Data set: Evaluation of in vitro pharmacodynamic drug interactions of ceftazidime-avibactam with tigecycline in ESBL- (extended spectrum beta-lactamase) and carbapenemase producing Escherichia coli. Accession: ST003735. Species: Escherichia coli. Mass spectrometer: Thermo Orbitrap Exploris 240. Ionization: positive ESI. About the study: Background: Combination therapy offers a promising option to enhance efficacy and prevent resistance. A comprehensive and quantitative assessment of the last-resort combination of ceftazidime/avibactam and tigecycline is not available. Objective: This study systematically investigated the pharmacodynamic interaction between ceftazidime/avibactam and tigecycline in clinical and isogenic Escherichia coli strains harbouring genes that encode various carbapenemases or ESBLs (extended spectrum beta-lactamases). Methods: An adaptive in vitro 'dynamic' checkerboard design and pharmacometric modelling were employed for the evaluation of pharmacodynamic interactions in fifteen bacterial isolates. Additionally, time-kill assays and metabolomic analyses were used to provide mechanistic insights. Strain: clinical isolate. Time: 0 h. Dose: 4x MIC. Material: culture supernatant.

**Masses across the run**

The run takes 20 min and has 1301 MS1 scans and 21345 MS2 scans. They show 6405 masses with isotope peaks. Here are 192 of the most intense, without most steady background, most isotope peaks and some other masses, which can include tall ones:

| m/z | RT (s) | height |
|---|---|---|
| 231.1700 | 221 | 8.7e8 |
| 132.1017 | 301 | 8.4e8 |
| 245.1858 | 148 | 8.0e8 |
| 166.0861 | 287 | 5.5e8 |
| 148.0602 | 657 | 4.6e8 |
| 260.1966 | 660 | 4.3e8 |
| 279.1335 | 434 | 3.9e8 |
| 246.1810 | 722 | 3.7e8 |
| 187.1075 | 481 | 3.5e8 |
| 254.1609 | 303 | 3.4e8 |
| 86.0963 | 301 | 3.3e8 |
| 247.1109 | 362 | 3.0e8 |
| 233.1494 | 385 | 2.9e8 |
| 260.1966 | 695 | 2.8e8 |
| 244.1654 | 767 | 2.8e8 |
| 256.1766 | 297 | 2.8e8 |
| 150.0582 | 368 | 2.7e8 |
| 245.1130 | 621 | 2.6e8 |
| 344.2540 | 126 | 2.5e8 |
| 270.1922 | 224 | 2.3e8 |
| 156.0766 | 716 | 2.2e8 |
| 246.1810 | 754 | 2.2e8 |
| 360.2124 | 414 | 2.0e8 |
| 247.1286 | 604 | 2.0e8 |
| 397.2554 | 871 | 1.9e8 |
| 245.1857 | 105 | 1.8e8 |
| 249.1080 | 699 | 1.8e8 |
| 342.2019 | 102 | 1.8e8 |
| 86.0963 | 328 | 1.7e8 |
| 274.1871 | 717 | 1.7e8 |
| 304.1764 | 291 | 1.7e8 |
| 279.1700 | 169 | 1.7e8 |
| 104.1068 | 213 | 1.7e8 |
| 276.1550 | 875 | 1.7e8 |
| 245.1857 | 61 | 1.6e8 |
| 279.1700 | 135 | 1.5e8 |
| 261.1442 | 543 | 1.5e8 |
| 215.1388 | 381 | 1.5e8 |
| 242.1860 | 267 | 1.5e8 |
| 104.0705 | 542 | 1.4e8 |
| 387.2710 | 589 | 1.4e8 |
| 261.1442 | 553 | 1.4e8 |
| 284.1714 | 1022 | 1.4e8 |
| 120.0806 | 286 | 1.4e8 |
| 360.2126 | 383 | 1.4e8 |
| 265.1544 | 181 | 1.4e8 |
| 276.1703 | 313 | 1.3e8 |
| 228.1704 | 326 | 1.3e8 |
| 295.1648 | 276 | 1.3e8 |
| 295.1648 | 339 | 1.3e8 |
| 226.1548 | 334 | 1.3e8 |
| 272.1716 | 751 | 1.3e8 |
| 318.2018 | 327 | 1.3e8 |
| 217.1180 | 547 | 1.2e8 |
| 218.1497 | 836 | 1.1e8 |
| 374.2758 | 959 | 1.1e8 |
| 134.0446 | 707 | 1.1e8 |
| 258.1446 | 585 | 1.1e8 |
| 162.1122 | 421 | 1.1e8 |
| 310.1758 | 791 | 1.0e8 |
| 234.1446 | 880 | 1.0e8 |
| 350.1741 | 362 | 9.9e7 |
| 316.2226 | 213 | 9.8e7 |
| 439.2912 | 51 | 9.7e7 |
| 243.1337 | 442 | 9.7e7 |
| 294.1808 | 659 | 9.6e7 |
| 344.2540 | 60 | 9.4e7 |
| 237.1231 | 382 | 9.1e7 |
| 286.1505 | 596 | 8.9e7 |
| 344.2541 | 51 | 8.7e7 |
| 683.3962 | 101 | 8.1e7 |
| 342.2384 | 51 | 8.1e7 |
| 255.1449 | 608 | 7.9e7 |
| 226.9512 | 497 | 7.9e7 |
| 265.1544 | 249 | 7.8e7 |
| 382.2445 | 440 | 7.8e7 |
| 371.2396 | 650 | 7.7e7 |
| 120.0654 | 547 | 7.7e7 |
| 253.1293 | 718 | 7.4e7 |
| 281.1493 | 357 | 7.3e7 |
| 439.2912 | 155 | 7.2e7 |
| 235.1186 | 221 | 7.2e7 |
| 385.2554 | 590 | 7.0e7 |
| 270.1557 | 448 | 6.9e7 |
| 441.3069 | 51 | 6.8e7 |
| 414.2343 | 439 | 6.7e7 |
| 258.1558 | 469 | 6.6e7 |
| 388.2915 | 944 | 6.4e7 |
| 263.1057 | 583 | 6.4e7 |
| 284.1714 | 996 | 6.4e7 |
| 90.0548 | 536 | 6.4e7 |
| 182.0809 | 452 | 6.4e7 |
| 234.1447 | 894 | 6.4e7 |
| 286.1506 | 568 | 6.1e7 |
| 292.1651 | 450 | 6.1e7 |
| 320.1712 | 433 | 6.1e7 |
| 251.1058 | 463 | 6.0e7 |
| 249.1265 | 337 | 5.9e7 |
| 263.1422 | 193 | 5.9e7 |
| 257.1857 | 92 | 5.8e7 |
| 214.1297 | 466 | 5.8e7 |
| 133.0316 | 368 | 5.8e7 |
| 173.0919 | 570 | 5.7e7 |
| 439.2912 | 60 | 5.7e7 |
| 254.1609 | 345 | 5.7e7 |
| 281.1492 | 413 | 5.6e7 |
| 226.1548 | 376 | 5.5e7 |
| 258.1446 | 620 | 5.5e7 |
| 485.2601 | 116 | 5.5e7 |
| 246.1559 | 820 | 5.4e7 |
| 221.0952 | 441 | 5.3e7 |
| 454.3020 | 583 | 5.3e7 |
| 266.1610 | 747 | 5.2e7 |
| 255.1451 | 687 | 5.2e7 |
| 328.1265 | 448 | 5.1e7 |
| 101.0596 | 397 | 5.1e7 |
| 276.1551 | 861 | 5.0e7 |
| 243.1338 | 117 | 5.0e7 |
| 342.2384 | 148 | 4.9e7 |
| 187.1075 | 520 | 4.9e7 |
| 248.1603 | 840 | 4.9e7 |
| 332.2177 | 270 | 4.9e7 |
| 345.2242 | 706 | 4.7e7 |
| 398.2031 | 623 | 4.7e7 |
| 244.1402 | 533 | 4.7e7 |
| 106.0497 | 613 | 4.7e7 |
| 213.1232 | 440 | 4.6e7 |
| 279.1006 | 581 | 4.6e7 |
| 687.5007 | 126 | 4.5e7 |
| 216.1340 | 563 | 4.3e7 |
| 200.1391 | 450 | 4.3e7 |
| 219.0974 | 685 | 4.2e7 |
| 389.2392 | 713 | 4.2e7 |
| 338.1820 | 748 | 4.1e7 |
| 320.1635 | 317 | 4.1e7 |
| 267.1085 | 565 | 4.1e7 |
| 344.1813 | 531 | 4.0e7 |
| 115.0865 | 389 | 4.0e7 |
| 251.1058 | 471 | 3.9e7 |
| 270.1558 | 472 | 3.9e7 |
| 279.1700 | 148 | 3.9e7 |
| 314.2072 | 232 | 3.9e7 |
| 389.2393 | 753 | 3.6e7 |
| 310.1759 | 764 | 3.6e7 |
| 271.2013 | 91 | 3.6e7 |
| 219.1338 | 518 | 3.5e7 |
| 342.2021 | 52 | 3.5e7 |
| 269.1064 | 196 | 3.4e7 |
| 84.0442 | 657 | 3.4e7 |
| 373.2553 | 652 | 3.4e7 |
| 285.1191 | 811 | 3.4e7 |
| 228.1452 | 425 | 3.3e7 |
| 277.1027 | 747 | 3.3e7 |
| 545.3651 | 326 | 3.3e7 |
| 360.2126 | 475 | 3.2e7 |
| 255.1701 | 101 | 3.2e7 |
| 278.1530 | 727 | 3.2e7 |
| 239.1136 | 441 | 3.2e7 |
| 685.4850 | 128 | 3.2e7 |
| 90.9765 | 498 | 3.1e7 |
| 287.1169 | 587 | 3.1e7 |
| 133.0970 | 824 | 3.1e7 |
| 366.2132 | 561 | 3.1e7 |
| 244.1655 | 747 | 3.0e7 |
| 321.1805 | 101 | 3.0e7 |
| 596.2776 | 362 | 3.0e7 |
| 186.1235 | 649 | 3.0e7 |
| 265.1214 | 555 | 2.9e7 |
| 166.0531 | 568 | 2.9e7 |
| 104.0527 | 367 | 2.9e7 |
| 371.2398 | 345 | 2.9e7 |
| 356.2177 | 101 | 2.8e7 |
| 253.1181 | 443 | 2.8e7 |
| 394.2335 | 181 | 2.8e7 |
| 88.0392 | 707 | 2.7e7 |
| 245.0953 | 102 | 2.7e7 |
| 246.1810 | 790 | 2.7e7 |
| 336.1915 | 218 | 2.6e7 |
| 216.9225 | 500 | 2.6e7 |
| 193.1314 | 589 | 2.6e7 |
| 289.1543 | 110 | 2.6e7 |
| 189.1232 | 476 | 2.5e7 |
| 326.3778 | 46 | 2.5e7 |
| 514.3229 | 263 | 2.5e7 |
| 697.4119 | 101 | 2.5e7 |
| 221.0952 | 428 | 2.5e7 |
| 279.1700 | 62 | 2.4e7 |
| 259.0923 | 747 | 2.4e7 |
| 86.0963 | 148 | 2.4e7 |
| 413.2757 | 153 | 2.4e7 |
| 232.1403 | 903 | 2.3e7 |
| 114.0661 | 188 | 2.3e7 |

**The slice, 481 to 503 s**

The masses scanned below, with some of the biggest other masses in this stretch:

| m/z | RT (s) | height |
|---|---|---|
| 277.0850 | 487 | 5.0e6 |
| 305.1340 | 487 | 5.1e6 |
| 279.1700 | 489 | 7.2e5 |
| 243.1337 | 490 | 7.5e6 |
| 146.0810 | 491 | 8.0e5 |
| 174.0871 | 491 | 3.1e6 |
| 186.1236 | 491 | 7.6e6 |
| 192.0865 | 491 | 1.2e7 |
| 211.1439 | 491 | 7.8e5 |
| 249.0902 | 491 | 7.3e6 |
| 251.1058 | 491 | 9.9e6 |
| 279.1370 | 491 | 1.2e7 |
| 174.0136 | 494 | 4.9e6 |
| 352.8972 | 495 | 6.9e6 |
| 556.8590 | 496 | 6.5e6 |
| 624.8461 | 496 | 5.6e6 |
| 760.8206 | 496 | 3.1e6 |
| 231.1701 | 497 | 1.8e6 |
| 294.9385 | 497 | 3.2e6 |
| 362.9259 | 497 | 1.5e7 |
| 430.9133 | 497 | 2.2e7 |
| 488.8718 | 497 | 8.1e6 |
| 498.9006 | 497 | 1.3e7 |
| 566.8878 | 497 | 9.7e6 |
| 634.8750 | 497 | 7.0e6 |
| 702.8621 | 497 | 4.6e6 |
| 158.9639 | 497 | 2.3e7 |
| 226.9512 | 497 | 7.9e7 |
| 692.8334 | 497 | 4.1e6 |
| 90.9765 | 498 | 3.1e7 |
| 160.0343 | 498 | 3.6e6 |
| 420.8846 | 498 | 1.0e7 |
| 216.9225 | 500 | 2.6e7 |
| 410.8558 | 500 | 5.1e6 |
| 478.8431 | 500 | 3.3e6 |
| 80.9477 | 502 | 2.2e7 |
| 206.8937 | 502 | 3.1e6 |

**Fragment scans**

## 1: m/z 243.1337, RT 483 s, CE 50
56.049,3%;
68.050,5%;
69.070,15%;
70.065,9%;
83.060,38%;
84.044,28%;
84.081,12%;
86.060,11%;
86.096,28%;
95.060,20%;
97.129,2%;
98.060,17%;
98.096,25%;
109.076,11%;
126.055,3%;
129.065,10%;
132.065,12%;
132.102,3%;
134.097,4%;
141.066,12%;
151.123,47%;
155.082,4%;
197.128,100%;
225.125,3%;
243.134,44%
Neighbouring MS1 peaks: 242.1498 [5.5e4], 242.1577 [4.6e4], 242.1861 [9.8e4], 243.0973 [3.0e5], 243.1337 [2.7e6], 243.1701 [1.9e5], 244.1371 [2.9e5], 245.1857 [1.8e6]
Ion formula C11H19N2O4+; adduct and structure open. Estimated probability 1.00. Class: Carboxylic acids and derivatives. May be an in-source fragment.
Peak assignments:
243.134: precursor
197.128: C10H17N2O2+
155.082: C7H11N2O2+
151.123: C9H15N2+
141.066: C6H9N2O2+
132.065: C5H10NO3+
129.065: C5H9N2O2+
109.076: C6H9N2+
98.096: C6H12N+
98.060: C5H8NO+
95.060: C5H7N2+
86.096: C5H12N+
86.060: C4H8NO+
84.081: C5H10N+
84.044: C4H6NO+
83.060: C4H7N2+
70.065: C4H8N+
69.070: C5H9+
68.050: C4H6N+

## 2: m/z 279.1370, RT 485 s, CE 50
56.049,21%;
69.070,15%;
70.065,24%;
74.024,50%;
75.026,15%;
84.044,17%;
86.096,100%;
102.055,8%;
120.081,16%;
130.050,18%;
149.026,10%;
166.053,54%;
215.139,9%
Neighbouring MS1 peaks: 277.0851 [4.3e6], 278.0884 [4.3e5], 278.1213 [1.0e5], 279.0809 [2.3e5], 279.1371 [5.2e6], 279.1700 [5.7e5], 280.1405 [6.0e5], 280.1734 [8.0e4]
C11H23N2O4S+; most likely C11H22N2O4S as [M+H]+. No structure assigned. Estimated probability 1.00. Class: Carboxylic acids and derivatives.
Structure candidates for C11H22N2O4S [M+H]+, most likely first:
0.32 Ile-Met(O), CCC(C)C(N)C(=O)NC(CC[S+](C)[O-])C(=O)O
0.09 CC(C)CC(N)C(=O)NC(CCS(C)=O)C(=O)O
0.59 something else
Peak assignments:
215.139: C10H19N2O3+
166.053: C5H12NO3S+
149.026: C5H9O3S+
130.050: C5H8NO3+
120.081: C8H10N+
102.055: C4H8NO2+
86.096: C5H12N+
84.044: C4H6NO+
74.024: C2H4NO2+
70.065: C4H8N+
69.070: C5H9+
56.049: C3H6N+

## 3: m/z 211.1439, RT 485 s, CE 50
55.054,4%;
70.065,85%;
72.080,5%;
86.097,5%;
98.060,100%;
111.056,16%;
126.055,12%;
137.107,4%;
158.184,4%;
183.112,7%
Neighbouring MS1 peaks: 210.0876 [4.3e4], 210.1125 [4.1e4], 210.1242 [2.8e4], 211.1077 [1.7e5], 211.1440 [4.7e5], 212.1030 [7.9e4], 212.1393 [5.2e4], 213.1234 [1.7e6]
Ion formula C11H19N2O2+; adduct and structure open. Estimated probability 1.00. Class: Carboxylic acids and derivatives.
Peak assignments:
183.112: C9H15N2O2+
137.107: C8H13N2+
126.055: C6H8NO2+
111.056: C5H7N2O+
98.060: C5H8NO+
86.097: C5H12N+
72.080: C4H10N+
70.065: C4H8N+
55.054: C4H7+

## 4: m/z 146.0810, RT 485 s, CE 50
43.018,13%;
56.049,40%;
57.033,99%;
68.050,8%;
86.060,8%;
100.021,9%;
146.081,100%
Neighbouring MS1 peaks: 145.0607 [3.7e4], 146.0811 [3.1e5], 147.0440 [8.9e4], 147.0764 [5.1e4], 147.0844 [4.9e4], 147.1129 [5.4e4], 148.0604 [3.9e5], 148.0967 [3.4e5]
Ion formula C6H12NO3+; adduct and structure open. Estimated probability 1.00.
Peak assignments:
146.081: precursor
86.060: C4H8NO+
68.050: C4H6N+
57.033: C3H5O+
56.049: C3H6N+
43.018: C2H3O+

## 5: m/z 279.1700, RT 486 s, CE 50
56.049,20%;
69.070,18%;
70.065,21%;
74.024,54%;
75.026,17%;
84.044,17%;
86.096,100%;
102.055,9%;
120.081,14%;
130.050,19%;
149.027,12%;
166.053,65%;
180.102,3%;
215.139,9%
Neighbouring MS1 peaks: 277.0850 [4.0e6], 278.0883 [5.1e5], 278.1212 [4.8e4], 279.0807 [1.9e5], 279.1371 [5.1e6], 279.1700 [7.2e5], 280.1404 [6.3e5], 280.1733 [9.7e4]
Ion formula C15H23N2O3+; adduct and structure open. Estimated probability 0.97. Class: Carboxylic acids and derivatives.
Structure candidates for C15H22N2O3 [M+H]+, most likely first:
0.06 H-Ile-Phe, CCC(C)C(N)C(=O)NC(Cc1ccccc1)C(=O)O
0.04 H-Leu-Phe-OH, CC(C)CC(N)C(=O)NC(Cc1ccccc1)C(=O)O
0.90 something else
Peak assignments:
215.139: C10H19N2O3+
130.050: C5H8NO3+
120.081: C8H10N+
102.055: C4H8NO2+
86.096: C5H12N+
84.044: C4H6NO+
74.024: C2H4NO2+
70.065: C4H8N+
69.070: C5H9+
56.049: C3H6N+

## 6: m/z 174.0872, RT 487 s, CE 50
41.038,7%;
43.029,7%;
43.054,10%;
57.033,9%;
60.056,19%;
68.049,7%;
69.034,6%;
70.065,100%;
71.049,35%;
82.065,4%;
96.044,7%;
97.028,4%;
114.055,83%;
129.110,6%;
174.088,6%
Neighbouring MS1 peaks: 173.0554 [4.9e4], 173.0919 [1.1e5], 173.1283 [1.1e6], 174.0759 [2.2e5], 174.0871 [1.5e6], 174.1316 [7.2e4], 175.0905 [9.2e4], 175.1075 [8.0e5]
C6H12N3O3+; most likely C6H11N3O3 as [M+H]+. No structure assigned. Estimated probability 0.86. Class: Carboxylic acids and derivatives.
Structure candidates for C6H11N3O3 [M+H]+, most likely first:
0.48 2-oxoarginine, N=C(N)NCCCC(=O)C(=O)O
0.04 5-(hydrazinylmethylideneamino)-2-oxopentanoic acid, NN=CNCCCC(=O)C(=O)O
0.48 something else
Peak assignments:
174.088: precursor
114.055: C5H8NO2+
97.028: C5H5O2+
96.044: C5H6NO+
71.049: C4H7O+
70.065: C4H8N+
69.034: C4H5O+
68.049: C4H6N+
57.033: C3H5O+
43.054: C3H7+
41.038: C3H5+

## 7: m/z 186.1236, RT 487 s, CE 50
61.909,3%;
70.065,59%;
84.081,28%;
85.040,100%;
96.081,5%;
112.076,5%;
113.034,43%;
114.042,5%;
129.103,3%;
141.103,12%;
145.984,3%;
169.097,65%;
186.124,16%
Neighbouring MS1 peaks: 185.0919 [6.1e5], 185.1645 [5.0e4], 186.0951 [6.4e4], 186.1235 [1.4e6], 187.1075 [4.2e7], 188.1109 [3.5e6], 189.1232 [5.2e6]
Ion formula C8H16N3O2+; adduct and structure open. Estimated probability 0.99. Class: Carboxylic acids and derivatives.
Structure candidates for C8H15N3O2 [M+H]+, most likely first:
0.34 NCCCCC1NC(=O)CNC1=O
0.66 something else
Peak assignments:
186.124: precursor
169.097: C8H13N2O2+
141.103: C7H13N2O+
113.034: C4H5N2O2+
112.076: C6H10NO+
96.081: C6H10N+
85.040: C3H5N2O+
84.081: C5H10N+
70.065: C4H8N+

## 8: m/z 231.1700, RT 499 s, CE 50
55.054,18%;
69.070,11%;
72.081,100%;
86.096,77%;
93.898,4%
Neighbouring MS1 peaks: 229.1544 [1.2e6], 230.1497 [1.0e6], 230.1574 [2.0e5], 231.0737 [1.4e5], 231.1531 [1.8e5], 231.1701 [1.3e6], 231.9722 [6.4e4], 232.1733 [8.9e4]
[M+H]+ of C11H22N2O3; a weak lead is ValylIsoleucine, CCC(C)C(NC(=O)C(N)C(C)C)C(=O)O or something close to it. Estimated probability 0.55. Class: Carboxylic acids and derivatives.
Peak assignments:
86.096: C5H12N+
72.081: C4H10N+
69.070: C5H9+
55.054: C4H7+

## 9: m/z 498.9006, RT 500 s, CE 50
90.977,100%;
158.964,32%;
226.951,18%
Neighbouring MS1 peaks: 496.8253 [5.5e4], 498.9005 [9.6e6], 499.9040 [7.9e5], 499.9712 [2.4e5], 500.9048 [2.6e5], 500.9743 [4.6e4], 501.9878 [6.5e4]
Likely salt cluster ion. Estimated probability 0.96.

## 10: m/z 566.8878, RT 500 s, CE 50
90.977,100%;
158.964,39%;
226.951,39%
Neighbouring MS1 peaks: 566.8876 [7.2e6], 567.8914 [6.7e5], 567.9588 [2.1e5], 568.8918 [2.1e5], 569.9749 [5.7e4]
Likely salt cluster ion. Estimated probability 0.80.

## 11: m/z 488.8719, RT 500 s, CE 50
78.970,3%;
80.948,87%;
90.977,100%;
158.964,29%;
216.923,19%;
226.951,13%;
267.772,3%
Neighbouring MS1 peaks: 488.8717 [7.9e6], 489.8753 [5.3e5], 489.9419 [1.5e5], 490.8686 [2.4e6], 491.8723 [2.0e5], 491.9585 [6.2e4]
Likely inorganic or metal-containing ion. Estimated probability 0.80.

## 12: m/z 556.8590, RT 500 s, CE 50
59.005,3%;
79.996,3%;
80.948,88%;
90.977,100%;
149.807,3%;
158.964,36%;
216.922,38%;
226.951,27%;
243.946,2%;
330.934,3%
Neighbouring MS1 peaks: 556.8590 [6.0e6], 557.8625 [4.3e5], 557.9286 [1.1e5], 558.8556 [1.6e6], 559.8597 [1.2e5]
Likely inorganic or metal-containing ion. Estimated probability 0.80.

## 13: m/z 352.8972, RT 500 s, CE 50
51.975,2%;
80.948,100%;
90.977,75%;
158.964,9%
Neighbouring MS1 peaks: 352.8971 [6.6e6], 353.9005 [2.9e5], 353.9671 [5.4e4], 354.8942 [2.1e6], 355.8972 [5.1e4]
Likely inorganic or metal-containing ion. Estimated probability 0.80.

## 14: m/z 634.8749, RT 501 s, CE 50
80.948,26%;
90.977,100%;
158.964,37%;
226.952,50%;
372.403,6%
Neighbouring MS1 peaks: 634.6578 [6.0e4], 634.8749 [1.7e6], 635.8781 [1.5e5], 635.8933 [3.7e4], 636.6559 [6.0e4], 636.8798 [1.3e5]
Likely salt cluster ion. Estimated probability 0.80.

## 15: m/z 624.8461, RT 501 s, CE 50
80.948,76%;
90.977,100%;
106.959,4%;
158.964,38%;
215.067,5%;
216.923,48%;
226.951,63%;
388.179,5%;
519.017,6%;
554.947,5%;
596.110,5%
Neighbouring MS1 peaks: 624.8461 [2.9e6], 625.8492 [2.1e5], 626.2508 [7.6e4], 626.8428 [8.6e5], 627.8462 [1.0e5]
Likely inorganic or metal-containing ion. Estimated probability 0.80.

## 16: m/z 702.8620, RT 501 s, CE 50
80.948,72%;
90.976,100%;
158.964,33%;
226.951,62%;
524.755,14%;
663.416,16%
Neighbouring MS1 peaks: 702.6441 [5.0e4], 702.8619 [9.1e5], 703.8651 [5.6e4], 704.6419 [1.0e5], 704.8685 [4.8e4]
Likely salt cluster ion. Estimated probability 0.59.

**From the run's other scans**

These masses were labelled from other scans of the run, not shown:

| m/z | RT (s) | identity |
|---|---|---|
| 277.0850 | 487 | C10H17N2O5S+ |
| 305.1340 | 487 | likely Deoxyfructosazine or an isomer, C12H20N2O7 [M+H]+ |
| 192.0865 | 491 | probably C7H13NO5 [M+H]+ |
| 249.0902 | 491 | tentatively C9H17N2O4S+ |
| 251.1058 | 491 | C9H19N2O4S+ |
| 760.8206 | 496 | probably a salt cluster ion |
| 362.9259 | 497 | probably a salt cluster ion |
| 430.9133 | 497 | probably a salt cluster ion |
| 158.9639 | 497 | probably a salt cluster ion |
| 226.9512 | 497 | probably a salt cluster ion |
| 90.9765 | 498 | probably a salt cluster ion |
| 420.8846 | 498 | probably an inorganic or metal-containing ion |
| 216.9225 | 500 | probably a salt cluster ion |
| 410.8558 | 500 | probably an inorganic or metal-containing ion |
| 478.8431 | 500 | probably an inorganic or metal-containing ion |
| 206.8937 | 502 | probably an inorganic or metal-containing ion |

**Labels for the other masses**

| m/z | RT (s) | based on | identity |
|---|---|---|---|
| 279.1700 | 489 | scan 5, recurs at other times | C15H23N2O3+ (perhaps background, or a peak's tail) |
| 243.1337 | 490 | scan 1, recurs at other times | C11H19N2O4+ (perhaps background, or a peak's tail) |
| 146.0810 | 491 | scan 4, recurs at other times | C6H12NO3+ (perhaps background, or a peak's tail) |
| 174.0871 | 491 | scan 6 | probably C6H11N3O3 [M+H]+ |
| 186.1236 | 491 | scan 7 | C8H16N3O2+ |
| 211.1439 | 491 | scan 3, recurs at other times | C11H19N2O2+ (perhaps background, or a peak's tail) |
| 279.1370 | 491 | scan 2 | probably C11H22N2O4S [M+H]+ |
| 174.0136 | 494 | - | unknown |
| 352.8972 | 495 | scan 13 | probably an inorganic or metal-containing ion |
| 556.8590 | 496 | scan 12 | probably an inorganic or metal-containing ion |
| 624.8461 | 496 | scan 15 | probably an inorganic or metal-containing ion |
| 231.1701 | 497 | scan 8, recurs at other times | tentatively ValylIsoleucine or an isomer, C11H22N2O3 [M+H]+ (perhaps background, or a peak's tail) |
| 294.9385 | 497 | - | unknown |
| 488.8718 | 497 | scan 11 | probably an inorganic or metal-containing ion |
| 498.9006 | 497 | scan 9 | probably a salt cluster ion |
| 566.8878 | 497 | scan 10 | probably a salt cluster ion |
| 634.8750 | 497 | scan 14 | probably a salt cluster ion |
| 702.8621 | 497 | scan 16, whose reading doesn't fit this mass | unknown |
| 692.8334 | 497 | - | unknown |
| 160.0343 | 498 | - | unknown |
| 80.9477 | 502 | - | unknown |